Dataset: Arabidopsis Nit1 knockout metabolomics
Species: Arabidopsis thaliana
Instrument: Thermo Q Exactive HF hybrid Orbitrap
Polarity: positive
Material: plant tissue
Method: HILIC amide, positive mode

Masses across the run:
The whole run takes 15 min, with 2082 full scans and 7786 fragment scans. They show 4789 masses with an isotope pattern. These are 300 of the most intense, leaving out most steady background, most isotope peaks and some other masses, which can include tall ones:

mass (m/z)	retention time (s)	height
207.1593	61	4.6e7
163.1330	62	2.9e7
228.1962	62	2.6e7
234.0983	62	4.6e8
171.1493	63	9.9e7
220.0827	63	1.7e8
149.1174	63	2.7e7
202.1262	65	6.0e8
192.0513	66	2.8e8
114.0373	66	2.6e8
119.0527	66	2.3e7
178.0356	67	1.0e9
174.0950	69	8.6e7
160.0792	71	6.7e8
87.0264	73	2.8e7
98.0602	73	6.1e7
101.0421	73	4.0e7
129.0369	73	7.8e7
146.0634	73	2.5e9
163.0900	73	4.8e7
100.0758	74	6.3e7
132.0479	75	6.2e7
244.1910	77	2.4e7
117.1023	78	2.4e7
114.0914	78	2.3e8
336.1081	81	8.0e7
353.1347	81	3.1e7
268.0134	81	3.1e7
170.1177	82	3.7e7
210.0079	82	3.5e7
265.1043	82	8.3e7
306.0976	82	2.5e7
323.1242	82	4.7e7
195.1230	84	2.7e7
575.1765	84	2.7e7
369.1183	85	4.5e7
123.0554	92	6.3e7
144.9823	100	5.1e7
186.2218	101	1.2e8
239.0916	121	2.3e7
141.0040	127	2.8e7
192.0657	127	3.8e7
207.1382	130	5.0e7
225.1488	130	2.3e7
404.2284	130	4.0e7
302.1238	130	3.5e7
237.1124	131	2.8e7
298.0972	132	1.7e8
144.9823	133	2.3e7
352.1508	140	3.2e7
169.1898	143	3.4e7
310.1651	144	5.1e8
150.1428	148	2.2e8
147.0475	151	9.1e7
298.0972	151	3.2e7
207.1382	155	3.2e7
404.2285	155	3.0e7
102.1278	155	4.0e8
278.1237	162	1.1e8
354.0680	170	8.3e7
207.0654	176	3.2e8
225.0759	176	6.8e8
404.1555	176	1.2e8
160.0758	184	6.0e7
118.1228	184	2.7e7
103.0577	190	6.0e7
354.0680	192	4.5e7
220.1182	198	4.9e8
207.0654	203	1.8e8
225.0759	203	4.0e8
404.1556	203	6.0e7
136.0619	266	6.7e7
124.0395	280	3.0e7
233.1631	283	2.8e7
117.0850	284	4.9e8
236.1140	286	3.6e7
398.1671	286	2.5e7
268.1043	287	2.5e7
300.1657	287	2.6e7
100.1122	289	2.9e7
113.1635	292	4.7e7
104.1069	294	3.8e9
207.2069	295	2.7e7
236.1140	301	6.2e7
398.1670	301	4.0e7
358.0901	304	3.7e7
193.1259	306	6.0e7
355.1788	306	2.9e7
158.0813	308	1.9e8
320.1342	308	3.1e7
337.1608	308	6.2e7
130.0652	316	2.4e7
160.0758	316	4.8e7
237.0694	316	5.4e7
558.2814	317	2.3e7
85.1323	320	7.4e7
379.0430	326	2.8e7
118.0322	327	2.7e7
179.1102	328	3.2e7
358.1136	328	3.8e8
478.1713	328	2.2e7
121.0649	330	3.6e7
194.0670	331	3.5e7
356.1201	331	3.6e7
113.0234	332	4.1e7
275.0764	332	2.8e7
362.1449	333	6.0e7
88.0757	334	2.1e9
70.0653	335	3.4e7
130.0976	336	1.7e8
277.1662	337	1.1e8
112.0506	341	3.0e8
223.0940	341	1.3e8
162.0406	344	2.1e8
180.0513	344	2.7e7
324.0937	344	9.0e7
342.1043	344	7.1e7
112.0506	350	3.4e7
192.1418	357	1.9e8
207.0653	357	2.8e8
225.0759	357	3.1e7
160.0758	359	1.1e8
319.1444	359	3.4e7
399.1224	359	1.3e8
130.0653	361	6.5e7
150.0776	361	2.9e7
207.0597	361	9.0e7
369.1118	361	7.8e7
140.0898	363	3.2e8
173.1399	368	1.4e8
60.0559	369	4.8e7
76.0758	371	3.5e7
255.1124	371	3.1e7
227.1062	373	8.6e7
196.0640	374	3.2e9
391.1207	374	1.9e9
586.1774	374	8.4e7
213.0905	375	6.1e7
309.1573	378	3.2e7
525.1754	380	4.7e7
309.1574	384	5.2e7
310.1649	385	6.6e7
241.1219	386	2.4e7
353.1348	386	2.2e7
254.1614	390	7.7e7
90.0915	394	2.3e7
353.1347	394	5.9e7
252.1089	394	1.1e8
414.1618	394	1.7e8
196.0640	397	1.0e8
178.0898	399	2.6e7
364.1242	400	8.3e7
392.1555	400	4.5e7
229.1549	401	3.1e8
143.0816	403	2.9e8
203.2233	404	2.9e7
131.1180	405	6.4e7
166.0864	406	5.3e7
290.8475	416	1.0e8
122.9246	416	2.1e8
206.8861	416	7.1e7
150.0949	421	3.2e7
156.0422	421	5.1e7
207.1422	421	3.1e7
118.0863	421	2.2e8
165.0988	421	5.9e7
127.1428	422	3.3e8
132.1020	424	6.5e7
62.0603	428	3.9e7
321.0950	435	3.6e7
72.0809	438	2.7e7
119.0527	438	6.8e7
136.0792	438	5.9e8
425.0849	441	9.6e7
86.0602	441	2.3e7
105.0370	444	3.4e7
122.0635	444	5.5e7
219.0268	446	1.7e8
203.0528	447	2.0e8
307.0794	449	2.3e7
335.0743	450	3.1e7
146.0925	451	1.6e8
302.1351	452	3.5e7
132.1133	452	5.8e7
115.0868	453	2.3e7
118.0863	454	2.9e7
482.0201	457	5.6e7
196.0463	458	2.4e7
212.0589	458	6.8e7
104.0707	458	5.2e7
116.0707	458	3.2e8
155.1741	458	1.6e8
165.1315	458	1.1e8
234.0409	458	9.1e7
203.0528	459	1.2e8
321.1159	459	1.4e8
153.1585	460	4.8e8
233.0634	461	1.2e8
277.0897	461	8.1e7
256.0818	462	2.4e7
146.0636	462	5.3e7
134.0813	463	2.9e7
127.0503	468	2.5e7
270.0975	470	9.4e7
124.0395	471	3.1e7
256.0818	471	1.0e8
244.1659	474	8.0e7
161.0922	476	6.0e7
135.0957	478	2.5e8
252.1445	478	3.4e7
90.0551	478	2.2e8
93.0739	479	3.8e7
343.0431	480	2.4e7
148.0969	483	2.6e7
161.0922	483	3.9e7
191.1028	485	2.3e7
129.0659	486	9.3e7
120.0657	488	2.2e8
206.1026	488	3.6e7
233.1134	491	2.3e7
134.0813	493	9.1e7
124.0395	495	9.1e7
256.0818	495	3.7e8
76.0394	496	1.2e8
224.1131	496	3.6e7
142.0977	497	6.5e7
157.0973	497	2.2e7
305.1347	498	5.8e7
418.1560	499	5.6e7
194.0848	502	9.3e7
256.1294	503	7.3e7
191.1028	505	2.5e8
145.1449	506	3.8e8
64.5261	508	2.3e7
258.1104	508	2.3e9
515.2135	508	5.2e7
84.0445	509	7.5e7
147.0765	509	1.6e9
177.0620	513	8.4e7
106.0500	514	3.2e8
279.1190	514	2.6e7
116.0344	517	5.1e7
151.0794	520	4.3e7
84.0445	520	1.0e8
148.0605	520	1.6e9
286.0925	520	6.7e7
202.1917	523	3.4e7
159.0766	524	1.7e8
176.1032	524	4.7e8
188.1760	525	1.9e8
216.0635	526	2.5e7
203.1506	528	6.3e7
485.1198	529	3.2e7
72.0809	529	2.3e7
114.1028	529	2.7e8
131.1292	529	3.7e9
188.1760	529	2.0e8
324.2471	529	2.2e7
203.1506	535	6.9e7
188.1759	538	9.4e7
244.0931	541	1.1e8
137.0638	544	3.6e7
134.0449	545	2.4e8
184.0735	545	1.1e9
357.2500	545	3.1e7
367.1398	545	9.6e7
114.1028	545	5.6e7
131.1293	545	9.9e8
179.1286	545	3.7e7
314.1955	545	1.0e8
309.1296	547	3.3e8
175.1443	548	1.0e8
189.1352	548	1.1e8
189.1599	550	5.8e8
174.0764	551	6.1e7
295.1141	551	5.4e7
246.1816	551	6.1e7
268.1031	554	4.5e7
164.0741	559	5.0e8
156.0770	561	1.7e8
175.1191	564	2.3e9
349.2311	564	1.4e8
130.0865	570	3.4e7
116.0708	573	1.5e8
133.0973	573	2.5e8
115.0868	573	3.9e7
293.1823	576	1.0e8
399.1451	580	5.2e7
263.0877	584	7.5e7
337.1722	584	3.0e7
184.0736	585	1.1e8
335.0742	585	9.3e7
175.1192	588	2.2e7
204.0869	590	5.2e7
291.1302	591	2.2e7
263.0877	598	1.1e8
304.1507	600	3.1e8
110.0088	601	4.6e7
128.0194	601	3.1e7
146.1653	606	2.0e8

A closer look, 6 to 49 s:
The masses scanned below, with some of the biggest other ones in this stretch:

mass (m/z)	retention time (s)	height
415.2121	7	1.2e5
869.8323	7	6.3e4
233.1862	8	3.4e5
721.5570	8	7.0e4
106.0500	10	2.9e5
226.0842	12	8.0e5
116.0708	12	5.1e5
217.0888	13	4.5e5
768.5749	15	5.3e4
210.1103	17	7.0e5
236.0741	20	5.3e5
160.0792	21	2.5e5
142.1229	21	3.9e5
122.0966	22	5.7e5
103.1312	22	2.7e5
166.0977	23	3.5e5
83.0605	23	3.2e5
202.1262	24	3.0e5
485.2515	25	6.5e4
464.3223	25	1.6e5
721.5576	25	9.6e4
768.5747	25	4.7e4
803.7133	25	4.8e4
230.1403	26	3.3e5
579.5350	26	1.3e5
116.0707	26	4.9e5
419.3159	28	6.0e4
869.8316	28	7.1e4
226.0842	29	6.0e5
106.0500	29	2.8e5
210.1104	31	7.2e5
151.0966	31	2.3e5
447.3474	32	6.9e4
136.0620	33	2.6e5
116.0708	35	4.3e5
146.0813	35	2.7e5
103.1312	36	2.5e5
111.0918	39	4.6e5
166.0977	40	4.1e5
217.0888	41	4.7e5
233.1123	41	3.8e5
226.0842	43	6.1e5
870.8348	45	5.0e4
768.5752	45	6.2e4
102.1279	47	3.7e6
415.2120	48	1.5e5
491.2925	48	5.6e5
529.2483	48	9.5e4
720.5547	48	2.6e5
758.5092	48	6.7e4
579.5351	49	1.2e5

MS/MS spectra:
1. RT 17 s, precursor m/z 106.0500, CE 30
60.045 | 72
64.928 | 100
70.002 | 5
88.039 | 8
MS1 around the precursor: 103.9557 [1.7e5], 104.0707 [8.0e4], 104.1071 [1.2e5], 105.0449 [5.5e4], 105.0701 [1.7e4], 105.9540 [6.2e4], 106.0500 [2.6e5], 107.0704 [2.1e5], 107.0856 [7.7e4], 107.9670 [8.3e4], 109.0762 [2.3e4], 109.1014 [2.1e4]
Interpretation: Composition C3H8NO3+; not identified further. This scan alone may not settle the call. Much of the strong signal is not assigned to this ion.

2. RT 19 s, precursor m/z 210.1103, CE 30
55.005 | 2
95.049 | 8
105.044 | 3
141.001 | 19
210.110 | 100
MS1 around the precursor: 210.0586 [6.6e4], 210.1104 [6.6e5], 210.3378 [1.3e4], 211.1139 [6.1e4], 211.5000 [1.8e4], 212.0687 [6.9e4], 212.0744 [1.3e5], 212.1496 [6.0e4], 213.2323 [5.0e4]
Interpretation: Composition C9H17NNaO3+; not identified further. Another ion of the same compound would help confirm this.

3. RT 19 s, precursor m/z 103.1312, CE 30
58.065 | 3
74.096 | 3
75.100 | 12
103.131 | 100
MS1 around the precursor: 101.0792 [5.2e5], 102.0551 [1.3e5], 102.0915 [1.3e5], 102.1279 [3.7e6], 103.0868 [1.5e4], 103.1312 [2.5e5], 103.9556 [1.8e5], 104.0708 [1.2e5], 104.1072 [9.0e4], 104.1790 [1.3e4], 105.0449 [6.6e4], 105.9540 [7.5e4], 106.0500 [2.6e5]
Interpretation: Composition C6H16N+; not identified further. The selected precursor is its M+1 isotope peak.

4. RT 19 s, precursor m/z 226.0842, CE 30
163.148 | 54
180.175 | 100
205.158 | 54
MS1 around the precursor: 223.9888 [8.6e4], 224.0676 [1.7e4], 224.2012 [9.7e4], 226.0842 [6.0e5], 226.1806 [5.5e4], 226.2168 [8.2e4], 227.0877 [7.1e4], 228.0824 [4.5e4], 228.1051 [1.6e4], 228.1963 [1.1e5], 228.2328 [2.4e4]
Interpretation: Composition C9H17KNO3+; not identified further. Another ion of the same compound would help confirm this.

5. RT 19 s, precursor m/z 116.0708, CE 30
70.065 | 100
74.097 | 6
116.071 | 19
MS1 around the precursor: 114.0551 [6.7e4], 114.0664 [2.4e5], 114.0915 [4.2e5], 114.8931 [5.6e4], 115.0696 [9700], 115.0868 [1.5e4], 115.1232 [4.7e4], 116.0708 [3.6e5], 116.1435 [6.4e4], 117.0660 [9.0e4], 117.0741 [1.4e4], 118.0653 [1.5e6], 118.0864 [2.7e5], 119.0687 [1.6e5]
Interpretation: Likely Proline, O=C(O)C1CCCN1 or a close isomer (C5H9NO2, [M+H]+). Estimated probability 0.79. Likely class: Carboxylic acids and derivatives.
Peaks: 70.065 C4H8N+; 116.071 C5H10NO2+ (precursor)
Chance of each structure for C5H9NO2 [M+H]+: Proline, O=C(O)C1CCCN1: 43%; 2-(prop-1-enylamino)acetic acid, CC=CNCC(=O)O: 3%; other: 54%

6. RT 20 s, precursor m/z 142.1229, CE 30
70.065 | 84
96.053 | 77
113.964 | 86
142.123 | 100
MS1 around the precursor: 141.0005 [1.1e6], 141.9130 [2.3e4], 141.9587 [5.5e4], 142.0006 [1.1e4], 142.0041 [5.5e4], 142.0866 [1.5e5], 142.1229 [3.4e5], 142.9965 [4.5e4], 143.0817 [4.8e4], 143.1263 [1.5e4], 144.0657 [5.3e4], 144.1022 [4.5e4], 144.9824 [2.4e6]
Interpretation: Likely formula C8H15NO ([M+H]+, ion C8H16NO+).

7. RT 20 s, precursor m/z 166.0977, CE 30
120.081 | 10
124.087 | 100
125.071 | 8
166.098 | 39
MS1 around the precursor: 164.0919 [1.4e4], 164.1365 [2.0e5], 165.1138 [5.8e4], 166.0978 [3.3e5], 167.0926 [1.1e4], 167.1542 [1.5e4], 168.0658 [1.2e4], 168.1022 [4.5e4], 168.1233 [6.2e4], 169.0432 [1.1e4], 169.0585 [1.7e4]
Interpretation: Likely formula C8H11N3O ([M+H]+, ion C8H12N3O+). Estimated probability 0.86.
Peaks: 124.087 C6H10N3+; 125.071 C6H9N2O+; 166.098 C8H12N3O+ (precursor)

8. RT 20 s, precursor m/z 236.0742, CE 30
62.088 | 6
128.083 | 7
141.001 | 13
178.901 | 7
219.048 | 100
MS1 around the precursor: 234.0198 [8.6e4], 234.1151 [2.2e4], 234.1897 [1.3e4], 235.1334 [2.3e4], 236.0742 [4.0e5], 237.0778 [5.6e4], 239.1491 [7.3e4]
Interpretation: Best ion formula, uncertain: C12H14NO2S+. Estimated probability 0.83.
Peaks: 141.001 C6H5O2S+; 219.048 C12H11O2S+

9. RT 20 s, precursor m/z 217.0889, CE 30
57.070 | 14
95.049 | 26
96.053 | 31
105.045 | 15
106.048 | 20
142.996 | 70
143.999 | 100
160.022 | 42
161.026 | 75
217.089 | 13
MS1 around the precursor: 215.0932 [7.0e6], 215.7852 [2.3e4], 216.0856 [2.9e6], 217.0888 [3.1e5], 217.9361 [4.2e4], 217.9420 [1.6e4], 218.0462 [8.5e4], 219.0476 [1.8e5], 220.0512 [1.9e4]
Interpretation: Likely magnesium adduct ion: MgC4H16N3O4Na+. Estimated probability 0.55.

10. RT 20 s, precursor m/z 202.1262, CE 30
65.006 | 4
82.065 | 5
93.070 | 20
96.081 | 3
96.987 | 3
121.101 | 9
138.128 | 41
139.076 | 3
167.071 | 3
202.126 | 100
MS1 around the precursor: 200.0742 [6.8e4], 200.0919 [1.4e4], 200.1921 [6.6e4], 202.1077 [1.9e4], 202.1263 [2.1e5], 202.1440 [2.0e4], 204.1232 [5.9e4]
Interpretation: Likely 9-methanesulfinylnonanenitrile, C[S+]([O-])CCCCCCCCC#N or a close isomer (C10H19NOS, [M+H]+). Estimated probability 0.89. Likely class: Sulfoxides.
Peaks: 65.006 CH5OS+; 82.065 C5H8N+; 93.070 C7H9+; 96.081 C6H10N+; 121.101 C9H13+; 138.128 C9H16N+; 202.126 C10H20NOS+ (precursor)
Chance of each structure for C10H19NOS [M+H]+: 9-methanesulfinylnonanenitrile, C[S+]([O-])CCCCCCCCC#N: 45%; other: 55%

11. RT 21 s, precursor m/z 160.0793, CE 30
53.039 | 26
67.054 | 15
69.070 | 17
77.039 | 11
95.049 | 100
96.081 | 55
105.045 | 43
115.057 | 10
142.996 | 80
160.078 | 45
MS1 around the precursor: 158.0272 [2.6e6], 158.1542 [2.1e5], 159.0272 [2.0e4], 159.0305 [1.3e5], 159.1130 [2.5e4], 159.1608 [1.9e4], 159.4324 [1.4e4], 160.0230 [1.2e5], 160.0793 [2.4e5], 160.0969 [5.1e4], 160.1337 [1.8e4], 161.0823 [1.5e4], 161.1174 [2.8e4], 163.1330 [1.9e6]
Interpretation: Tentatively 6-methylsulfinylhexanenitrile, C[S+]([O-])CCCCCC#N or a related isomer (C7H13NOS, [M+H]+). Estimated probability 0.51.
Peaks: 53.039 C4H5+; 67.054 C5H7+; 69.070 C5H9+; 77.039 C6H5+; 95.049 C6H7O+; 96.081 C6H10N+; 115.057 C6H11S+; 160.078 C7H14NOS+ (precursor)
Chance of each structure for C7H13NOS [M+H]+: 6-methylsulfinylhexanenitrile, C[S+]([O-])CCCCCC#N: 37%; 6-(methylthio)hexanenitrile oxide, CSCCCCCC#[N+][O-]: 7%; other: 56%

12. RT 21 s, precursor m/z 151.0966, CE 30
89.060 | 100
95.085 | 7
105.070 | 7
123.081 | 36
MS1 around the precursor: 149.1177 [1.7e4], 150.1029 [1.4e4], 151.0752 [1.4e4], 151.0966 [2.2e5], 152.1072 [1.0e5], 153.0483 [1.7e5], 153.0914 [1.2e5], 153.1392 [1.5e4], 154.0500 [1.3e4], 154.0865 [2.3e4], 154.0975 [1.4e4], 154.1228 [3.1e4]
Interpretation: Tentatively Triethylene glycol, OCCOCCOCCO (C6H14O4, [M+H]+). Estimated probability 0.67. Likely class: Organooxygen compounds.
Peaks: 89.060 C4H9O2+
Chance of each structure for C6H14O4 [M+H]+: Triethylene glycol, OCCOCCOCCO: 67%; other: 33%

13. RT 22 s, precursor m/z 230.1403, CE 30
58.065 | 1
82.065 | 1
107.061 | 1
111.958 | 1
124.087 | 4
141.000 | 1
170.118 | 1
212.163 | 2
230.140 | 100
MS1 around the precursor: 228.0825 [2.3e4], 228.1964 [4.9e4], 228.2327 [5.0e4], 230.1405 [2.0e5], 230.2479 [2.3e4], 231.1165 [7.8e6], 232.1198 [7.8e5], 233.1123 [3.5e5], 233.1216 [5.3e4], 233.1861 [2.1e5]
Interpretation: Best ion formula, uncertain: C12H16N5+. This scan alone may not settle the call. Estimated probability 0.76.
Peaks: 58.065 C3H8N+; 82.065 C5H8N+; 107.061 C6H7N2+; 124.087 C6H10N3+; 230.140 C12H16N5+ (precursor)

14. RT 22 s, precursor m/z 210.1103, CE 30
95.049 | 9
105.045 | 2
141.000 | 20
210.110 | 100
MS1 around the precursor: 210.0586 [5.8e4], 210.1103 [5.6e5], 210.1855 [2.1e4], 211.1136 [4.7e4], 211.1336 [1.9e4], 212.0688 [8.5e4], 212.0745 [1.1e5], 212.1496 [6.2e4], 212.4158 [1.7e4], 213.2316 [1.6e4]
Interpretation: Composition C9H17NNaO3+; not identified further. Another ion of the same compound would help confirm this.

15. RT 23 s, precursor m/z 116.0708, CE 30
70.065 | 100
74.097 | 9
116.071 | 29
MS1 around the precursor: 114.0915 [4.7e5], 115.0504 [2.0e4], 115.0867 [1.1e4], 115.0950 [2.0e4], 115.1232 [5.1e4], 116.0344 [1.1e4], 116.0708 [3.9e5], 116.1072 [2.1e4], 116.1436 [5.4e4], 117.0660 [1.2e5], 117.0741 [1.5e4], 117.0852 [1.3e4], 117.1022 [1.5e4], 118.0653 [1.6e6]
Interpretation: Likely Proline, O=C(O)C1CCCN1 or a close isomer (C5H9NO2, [M+H]+). Estimated probability 0.79. Likely class: Carboxylic acids and derivatives.
Peaks: 70.065 C4H8N+; 116.071 C5H10NO2+ (precursor)
Chance of each structure for C5H9NO2 [M+H]+: Proline, O=C(O)C1CCCN1: 43%; 2-(prop-1-enylamino)acetic acid, CC=CNCC(=O)O: 3%; other: 54%

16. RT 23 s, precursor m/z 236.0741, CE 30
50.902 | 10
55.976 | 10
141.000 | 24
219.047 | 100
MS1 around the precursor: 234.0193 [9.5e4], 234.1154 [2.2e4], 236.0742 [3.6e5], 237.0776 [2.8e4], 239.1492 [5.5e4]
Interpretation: Best ion formula, uncertain: C12H14NO2S+. Estimated probability 0.54.
Peaks: 141.000 C6H5O2S+; 219.047 C12H11O2S+

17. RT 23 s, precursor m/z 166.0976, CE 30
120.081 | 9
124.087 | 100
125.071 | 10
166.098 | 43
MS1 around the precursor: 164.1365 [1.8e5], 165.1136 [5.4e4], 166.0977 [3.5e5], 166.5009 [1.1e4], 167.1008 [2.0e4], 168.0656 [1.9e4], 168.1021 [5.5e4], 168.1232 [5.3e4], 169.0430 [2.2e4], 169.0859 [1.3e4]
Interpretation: Likely formula C8H11N3O ([M+H]+, ion C8H12N3O+). Estimated probability 0.86.
Peaks: 124.087 C6H10N3+; 125.071 C6H9N2O+; 166.098 C8H12N3O+ (precursor)

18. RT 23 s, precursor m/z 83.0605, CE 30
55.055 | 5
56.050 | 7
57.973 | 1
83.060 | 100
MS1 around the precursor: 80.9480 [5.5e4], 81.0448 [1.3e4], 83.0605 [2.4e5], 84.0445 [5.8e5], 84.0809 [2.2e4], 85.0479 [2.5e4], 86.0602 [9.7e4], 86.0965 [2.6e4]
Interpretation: Likely formula C4H6N2 ([M+H]+, ion C4H7N2+). Estimated probability 0.90.
Peaks: 56.050 C3H6N+; 83.060 C4H7N2+ (precursor)
Chance of each structure for C4H6N2 [M+H]+: Fomepizole, Cc1cn[nH]c1: 15%; 2-Methylimidazole, Cc1ncc[nH]1: 4%; other: 81%

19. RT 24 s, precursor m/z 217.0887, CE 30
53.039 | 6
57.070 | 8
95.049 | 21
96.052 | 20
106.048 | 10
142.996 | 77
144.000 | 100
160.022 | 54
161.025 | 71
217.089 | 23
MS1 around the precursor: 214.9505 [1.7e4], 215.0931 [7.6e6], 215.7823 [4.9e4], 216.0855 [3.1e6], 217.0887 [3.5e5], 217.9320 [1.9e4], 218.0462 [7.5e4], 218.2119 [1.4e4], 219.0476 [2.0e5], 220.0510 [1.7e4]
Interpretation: Likely magnesium adduct ion: MgC4H16N3O4Na+. Estimated probability 0.55.

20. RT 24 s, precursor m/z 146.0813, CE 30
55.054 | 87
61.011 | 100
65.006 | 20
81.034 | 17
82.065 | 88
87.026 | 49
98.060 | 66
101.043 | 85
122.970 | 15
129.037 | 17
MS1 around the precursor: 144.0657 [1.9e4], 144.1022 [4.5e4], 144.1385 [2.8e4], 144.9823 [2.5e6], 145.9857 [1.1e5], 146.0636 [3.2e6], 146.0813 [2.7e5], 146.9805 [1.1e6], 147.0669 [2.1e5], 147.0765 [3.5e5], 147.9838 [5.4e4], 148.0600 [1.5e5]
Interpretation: Composition C6H12NO3+; not identified further. The spectrum may be mixed.

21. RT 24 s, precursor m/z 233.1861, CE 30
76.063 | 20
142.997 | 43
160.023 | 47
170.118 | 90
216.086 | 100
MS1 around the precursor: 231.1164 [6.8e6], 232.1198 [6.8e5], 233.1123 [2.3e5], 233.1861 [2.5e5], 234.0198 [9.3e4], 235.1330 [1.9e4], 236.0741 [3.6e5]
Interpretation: Best ion formula, uncertain: C11H25N2O3+. Much of the strong signal is not assigned to this ion.

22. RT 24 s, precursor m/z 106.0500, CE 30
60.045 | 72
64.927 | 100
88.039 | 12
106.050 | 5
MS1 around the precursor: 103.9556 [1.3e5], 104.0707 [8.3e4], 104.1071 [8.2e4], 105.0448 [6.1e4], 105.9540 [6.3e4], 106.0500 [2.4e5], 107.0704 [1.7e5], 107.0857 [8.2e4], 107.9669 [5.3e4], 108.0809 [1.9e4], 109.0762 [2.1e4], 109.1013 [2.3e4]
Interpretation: Likely formula C3H7NO3 ([M+H]+, ion C3H8NO3+). Much of the strong signal is not assigned to this ion.

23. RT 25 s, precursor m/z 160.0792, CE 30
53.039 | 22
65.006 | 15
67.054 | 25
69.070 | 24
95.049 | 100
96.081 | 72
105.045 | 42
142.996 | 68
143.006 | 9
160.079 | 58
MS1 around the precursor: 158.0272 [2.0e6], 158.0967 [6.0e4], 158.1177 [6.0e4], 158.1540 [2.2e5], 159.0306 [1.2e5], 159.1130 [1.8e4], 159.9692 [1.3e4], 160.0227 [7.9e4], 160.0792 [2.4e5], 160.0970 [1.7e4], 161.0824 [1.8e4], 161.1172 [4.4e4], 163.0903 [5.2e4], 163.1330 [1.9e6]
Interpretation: Tentatively 6-methylsulfinylhexanenitrile, C[S+]([O-])CCCCCC#N or a related isomer (C7H13NOS, [M+H]+). Estimated probability 0.51.
Peaks: 53.039 C4H5+; 65.006 CH5OS+; 67.054 C5H7+; 69.070 C5H9+; 95.049 C6H7O+; 96.081 C6H10N+; 160.079 C7H14NOS+ (precursor)
Chance of each structure for C7H13NOS [M+H]+: 6-methylsulfinylhexanenitrile, C[S+]([O-])CCCCCC#N: 37%; 6-(methylthio)hexanenitrile oxide, CSCCCCCC#[N+][O-]: 7%; other: 56%

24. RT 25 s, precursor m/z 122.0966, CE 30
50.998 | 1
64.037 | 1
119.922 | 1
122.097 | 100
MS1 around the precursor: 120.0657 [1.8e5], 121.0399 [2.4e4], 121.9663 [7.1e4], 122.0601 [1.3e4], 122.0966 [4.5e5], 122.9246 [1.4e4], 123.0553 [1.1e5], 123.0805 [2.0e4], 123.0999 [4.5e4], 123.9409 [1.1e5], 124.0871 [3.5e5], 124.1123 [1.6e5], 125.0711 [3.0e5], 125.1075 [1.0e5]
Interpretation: Best ion formula, uncertain: C8H12N+.

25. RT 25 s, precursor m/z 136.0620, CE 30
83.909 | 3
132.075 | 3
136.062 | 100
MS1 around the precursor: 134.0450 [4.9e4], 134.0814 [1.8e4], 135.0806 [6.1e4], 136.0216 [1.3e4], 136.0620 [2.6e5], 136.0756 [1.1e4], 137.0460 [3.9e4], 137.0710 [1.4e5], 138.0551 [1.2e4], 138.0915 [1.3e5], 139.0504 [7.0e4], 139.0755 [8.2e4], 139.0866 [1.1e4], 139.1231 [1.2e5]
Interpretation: Composition C5H6N5+; not identified further. This scan alone may not settle the call.

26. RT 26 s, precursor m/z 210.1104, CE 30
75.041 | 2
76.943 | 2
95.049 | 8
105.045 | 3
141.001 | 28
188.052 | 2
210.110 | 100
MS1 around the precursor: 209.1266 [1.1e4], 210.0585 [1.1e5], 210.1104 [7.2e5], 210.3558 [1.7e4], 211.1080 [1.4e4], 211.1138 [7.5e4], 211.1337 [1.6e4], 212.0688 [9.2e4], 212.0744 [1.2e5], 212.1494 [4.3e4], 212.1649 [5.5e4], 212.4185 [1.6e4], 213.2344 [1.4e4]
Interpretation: Best ion formula, uncertain: C9H17NNaO3+. Another ion of the same compound would help confirm this.

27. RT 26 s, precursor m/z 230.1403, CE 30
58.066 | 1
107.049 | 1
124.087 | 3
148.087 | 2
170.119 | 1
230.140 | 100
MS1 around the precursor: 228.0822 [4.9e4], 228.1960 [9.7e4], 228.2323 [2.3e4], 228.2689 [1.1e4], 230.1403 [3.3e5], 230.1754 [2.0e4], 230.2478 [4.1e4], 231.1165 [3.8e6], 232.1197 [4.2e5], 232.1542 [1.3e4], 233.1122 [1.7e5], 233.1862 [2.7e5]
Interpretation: Best ion formula, uncertain: C12H16N5+. This scan alone may not settle the call. Estimated probability 0.76.
Peaks: 58.066 C3H8N+; 124.087 C6H10N3+; 148.087 C8H10N3+; 230.140 C12H16N5+ (precursor)

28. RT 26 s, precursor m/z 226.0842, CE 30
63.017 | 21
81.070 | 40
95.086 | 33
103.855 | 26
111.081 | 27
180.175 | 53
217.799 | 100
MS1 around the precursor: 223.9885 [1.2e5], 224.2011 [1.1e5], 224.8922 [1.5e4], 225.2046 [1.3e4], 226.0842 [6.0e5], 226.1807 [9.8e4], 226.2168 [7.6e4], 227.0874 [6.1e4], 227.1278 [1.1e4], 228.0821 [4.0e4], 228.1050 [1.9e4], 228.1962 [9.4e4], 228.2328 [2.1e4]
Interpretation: Composition C9H17KNO3+; not identified further. Another ion of the same compound would help confirm this.

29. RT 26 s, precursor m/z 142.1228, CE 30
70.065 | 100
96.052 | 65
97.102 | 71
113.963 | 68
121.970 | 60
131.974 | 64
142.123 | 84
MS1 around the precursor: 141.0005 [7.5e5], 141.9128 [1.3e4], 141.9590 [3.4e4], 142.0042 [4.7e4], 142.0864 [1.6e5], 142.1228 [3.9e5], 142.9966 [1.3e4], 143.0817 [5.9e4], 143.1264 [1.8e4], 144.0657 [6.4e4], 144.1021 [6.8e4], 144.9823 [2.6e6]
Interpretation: Best ion formula, uncertain: C8H16NO+.

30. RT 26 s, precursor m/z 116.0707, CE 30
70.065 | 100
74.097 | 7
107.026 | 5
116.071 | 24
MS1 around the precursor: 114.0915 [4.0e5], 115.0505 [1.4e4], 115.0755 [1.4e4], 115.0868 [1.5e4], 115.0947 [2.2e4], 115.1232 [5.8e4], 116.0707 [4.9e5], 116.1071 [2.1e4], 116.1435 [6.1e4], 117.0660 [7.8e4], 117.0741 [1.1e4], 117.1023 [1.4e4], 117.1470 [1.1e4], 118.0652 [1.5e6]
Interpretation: Likely formula C5H9NO2 ([M+H]+, ion C5H10NO2+). Estimated probability 0.78. Likely class: Carboxylic acids and derivatives.
Peaks: 70.065 C4H8N+; 116.071 C5H10NO2+ (precursor)
Chance of each structure for C5H9NO2 [M+H]+: Proline, O=C(O)C1CCCN1: 36%; other: 64%

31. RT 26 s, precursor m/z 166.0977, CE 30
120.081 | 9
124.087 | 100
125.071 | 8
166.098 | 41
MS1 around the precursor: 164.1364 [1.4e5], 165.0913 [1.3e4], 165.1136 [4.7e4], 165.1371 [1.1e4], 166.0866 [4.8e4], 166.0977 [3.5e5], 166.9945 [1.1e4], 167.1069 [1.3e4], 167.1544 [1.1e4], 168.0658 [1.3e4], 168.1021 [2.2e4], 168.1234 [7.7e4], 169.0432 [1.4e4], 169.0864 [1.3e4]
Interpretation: Likely formula C8H11N3O ([M+H]+, ion C8H12N3O+). Estimated probability 0.86.
Peaks: 124.087 C6H10N3+; 125.071 C6H9N2O+; 166.098 C8H12N3O+ (precursor)

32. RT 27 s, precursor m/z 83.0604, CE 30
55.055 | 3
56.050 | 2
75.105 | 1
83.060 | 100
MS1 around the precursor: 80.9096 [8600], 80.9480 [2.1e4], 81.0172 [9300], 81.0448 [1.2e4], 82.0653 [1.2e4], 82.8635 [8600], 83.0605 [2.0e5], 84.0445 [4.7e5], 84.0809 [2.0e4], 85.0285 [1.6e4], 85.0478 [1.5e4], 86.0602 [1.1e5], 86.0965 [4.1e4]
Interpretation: Likely formula C4H6N2 ([M+H]+, ion C4H7N2+).

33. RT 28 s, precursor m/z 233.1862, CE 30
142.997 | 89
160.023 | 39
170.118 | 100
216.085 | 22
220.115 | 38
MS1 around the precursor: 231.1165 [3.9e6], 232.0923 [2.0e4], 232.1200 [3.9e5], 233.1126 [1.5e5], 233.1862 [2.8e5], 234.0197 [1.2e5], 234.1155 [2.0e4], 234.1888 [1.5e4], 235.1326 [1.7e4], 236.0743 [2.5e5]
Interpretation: Best ion formula, uncertain: C11H25N2O3+. Much of the strong signal is not assigned to this ion.

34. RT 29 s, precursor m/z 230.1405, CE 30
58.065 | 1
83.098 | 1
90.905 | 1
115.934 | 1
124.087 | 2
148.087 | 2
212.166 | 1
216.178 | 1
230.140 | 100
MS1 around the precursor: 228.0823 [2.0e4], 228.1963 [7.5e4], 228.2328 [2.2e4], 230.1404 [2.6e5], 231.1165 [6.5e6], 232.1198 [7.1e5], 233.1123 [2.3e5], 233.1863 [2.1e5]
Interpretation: Best ion formula, uncertain: C12H16N5+. This scan alone may not settle the call.

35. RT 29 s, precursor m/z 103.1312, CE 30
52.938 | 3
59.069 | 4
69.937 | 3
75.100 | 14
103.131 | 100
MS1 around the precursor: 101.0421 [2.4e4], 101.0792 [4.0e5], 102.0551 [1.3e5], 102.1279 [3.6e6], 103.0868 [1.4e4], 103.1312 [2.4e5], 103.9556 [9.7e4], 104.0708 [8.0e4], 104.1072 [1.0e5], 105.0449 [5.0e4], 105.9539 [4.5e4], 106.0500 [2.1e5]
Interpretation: Best ion formula, uncertain: C6H16N+. The selected precursor is its M+1 isotope peak.

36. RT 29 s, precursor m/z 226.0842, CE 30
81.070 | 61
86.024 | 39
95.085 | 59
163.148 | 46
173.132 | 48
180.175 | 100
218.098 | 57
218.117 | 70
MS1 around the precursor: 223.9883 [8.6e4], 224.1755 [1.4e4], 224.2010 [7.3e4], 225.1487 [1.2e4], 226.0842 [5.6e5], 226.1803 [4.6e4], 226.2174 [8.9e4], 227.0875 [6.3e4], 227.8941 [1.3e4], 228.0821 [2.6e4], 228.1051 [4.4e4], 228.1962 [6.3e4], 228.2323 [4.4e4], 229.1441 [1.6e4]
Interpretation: Composition C9H17KNO3+; not identified further. Another ion of the same compound would help confirm this.

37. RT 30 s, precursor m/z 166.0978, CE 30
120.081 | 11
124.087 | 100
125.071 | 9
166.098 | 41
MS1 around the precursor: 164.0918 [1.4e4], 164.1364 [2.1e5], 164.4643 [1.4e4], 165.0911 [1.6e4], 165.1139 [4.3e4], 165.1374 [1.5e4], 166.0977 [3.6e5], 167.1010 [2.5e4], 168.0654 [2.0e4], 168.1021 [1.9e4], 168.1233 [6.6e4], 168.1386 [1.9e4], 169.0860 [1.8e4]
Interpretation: Likely formula C8H11N3O ([M+H]+, ion C8H12N3O+). Estimated probability 0.86.
Peaks: 124.087 C6H10N3+; 125.071 C6H9N2O+; 166.098 C8H12N3O+ (precursor)

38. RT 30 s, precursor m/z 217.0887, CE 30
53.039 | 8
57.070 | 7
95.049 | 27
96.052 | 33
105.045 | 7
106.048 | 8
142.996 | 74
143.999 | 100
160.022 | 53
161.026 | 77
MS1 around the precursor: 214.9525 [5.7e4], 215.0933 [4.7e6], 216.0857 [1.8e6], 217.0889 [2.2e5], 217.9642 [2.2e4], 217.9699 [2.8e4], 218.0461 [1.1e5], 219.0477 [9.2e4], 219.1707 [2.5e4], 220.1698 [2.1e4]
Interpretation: Likely magnesium adduct ion: MgC4H16N3O4Na+. Estimated probability 0.55.

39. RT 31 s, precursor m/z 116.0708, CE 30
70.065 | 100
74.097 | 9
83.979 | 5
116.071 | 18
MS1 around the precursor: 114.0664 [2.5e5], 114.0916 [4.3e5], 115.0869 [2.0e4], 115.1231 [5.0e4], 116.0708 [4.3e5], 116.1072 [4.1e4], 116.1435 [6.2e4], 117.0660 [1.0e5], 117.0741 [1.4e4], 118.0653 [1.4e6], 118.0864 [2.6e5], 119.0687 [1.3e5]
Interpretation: Likely formula C5H9NO2 ([M+H]+, ion C5H10NO2+). Estimated probability 0.78. Likely class: Carboxylic acids and derivatives.
Peaks: 70.065 C4H8N+; 116.071 C5H10NO2+ (precursor)
Chance of each structure for C5H9NO2 [M+H]+: Proline, O=C(O)C1CCCN1: 36%; other: 64%

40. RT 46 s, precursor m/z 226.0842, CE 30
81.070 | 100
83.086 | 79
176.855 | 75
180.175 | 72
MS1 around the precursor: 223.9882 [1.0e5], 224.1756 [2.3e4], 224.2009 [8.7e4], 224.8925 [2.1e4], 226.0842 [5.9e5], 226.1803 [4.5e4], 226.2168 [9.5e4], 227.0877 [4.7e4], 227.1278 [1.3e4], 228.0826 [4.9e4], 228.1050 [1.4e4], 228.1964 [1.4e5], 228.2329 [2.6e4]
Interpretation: Likely formula C9H17NO3 ([M+K]+, ion C9H17KNO3+). Estimated probability 0.91. Likely class: Fatty Acyls. Another ion of the same compound would help confirm this.
Peaks: 81.070 C6H9+; 83.086 C6H11+

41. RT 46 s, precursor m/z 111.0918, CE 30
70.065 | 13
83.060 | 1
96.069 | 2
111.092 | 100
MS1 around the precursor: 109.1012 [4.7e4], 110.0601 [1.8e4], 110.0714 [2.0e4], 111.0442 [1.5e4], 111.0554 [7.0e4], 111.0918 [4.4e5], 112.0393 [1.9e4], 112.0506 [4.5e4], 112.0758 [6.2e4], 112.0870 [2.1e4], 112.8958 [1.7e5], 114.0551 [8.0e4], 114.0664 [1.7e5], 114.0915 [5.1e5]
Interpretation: Composition C6H11N2+; not identified further. Estimated probability 0.99.
Peaks: 70.065 C4H8N+; 83.060 C4H7N2+; 111.092 C6H11N2+ (precursor)

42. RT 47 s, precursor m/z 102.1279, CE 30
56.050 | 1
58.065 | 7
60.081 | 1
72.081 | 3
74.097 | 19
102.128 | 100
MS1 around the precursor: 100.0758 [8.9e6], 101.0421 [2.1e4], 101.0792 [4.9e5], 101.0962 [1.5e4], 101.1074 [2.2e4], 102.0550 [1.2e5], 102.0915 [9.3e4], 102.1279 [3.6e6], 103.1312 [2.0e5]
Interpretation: Likely formula C6H15N ([M+H]+, ion C6H16N+). Estimated probability 0.92. Likely class: Organonitrogen compounds.
Peaks: 58.065 C3H8N+; 60.081 C3H10N+; 72.081 C4H10N+; 74.097 C4H12N+; 102.128 C6H16N+ (precursor)
Chance of each structure for C6H15N [M+H]+: Triethylamine, CCN(CC)CC: 45%; other: 55%

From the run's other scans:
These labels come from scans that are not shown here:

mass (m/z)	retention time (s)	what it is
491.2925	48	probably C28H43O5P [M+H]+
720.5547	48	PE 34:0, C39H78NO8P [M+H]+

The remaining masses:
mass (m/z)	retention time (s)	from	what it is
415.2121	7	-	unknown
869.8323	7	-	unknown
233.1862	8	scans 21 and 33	tentatively C11H25N2O3+ (the spectrum may be mixed)
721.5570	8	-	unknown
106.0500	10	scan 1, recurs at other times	probably C3H8NO3+ (the spectrum may be mixed) (perhaps background, or a peak's tail)
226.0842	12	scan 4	probably C9H17KNO3+
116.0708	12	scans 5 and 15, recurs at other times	likely Proline or an isomer, C5H9NO2 [M+H]+ (perhaps background, or a peak's tail)
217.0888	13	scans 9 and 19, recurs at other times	probably a magnesium adduct ion (perhaps background, or a peak's tail)
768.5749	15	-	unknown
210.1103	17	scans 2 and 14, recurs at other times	probably C9H17NNaO3+ (perhaps background, or a peak's tail)
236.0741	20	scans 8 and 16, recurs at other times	tentatively C12H14NO2S+ (perhaps background, or a peak's tail)
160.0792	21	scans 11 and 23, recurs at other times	tentatively 6-methylsulfinylhexanenitrile or an isomer, C7H13NOS [M+H]+ (perhaps background, or a peak's tail)
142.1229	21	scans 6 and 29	probably C8H15NO [M+H]+
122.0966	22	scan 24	tentatively C8H12N+
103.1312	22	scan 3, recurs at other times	perhaps an isotope peak of C6H16N+ (perhaps background, or a peak's tail)
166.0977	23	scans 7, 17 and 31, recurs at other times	probably C8H11N3O [M+H]+ (perhaps background, or a peak's tail)
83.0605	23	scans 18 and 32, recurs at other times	probably C4H6N2 [M+H]+ (perhaps background, or a peak's tail)
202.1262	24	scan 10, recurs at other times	likely 9-methanesulfinylnonanenitrile or an isomer, C10H19NOS [M+H]+ (perhaps background, or a peak's tail)
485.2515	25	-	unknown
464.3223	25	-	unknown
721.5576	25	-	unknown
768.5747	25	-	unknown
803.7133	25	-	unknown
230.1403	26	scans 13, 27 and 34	tentatively C12H16N5+
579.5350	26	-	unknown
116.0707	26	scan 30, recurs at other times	probably C5H9NO2 [M+H]+ (perhaps background, or a peak's tail)
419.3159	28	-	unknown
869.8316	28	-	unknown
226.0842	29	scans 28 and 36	probably C9H17KNO3+
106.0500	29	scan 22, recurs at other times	probably C3H7NO3 [M+H]+ (the spectrum may be mixed) (perhaps background, or a peak's tail)
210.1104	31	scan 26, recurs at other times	tentatively C9H17NNaO3+ (perhaps background, or a peak's tail)
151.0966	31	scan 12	tentatively Triethylene glycol, C6H14O4 [M+H]+, usually a lab contaminant
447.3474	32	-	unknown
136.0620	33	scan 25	probably C5H6N5+
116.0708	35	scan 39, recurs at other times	probably C5H9NO2 [M+H]+ (perhaps background, or a peak's tail)
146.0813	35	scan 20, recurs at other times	probably C6H12NO3+ (the spectrum may be mixed) (perhaps background, or a peak's tail)
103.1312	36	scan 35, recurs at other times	perhaps an isotope peak of C6H16N+ (perhaps background, or a peak's tail)
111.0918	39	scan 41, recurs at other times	C6H11N2+ (perhaps background, or a peak's tail)
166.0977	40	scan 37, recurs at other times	probably C8H11N3O [M+H]+ (perhaps background, or a peak's tail)
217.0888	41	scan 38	probably a magnesium adduct ion
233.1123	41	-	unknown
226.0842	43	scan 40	probably C9H17NO3 [M+K]+
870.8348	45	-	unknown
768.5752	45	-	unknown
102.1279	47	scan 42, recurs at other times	probably C6H15N [M+H]+ (perhaps background, or a peak's tail)
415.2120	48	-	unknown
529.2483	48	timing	probably [M+K]+ of the molecule that gives 491.2925 (C28H43O5P)
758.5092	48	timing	probably [M+K]+ of the molecule that gives 720.5547 (PE 34:0)
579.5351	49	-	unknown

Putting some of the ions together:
- At 48 s, 2 masses probably come from one molecule, PE 34:0 (C39H78NO8P): 720.5547 [M+H]+ and 758.5092 [M+K]+.
- At 48 s, 2 masses probably come from one molecule, C28H43O5P: 491.2925 [M+H]+ and 529.2483 [M+K]+.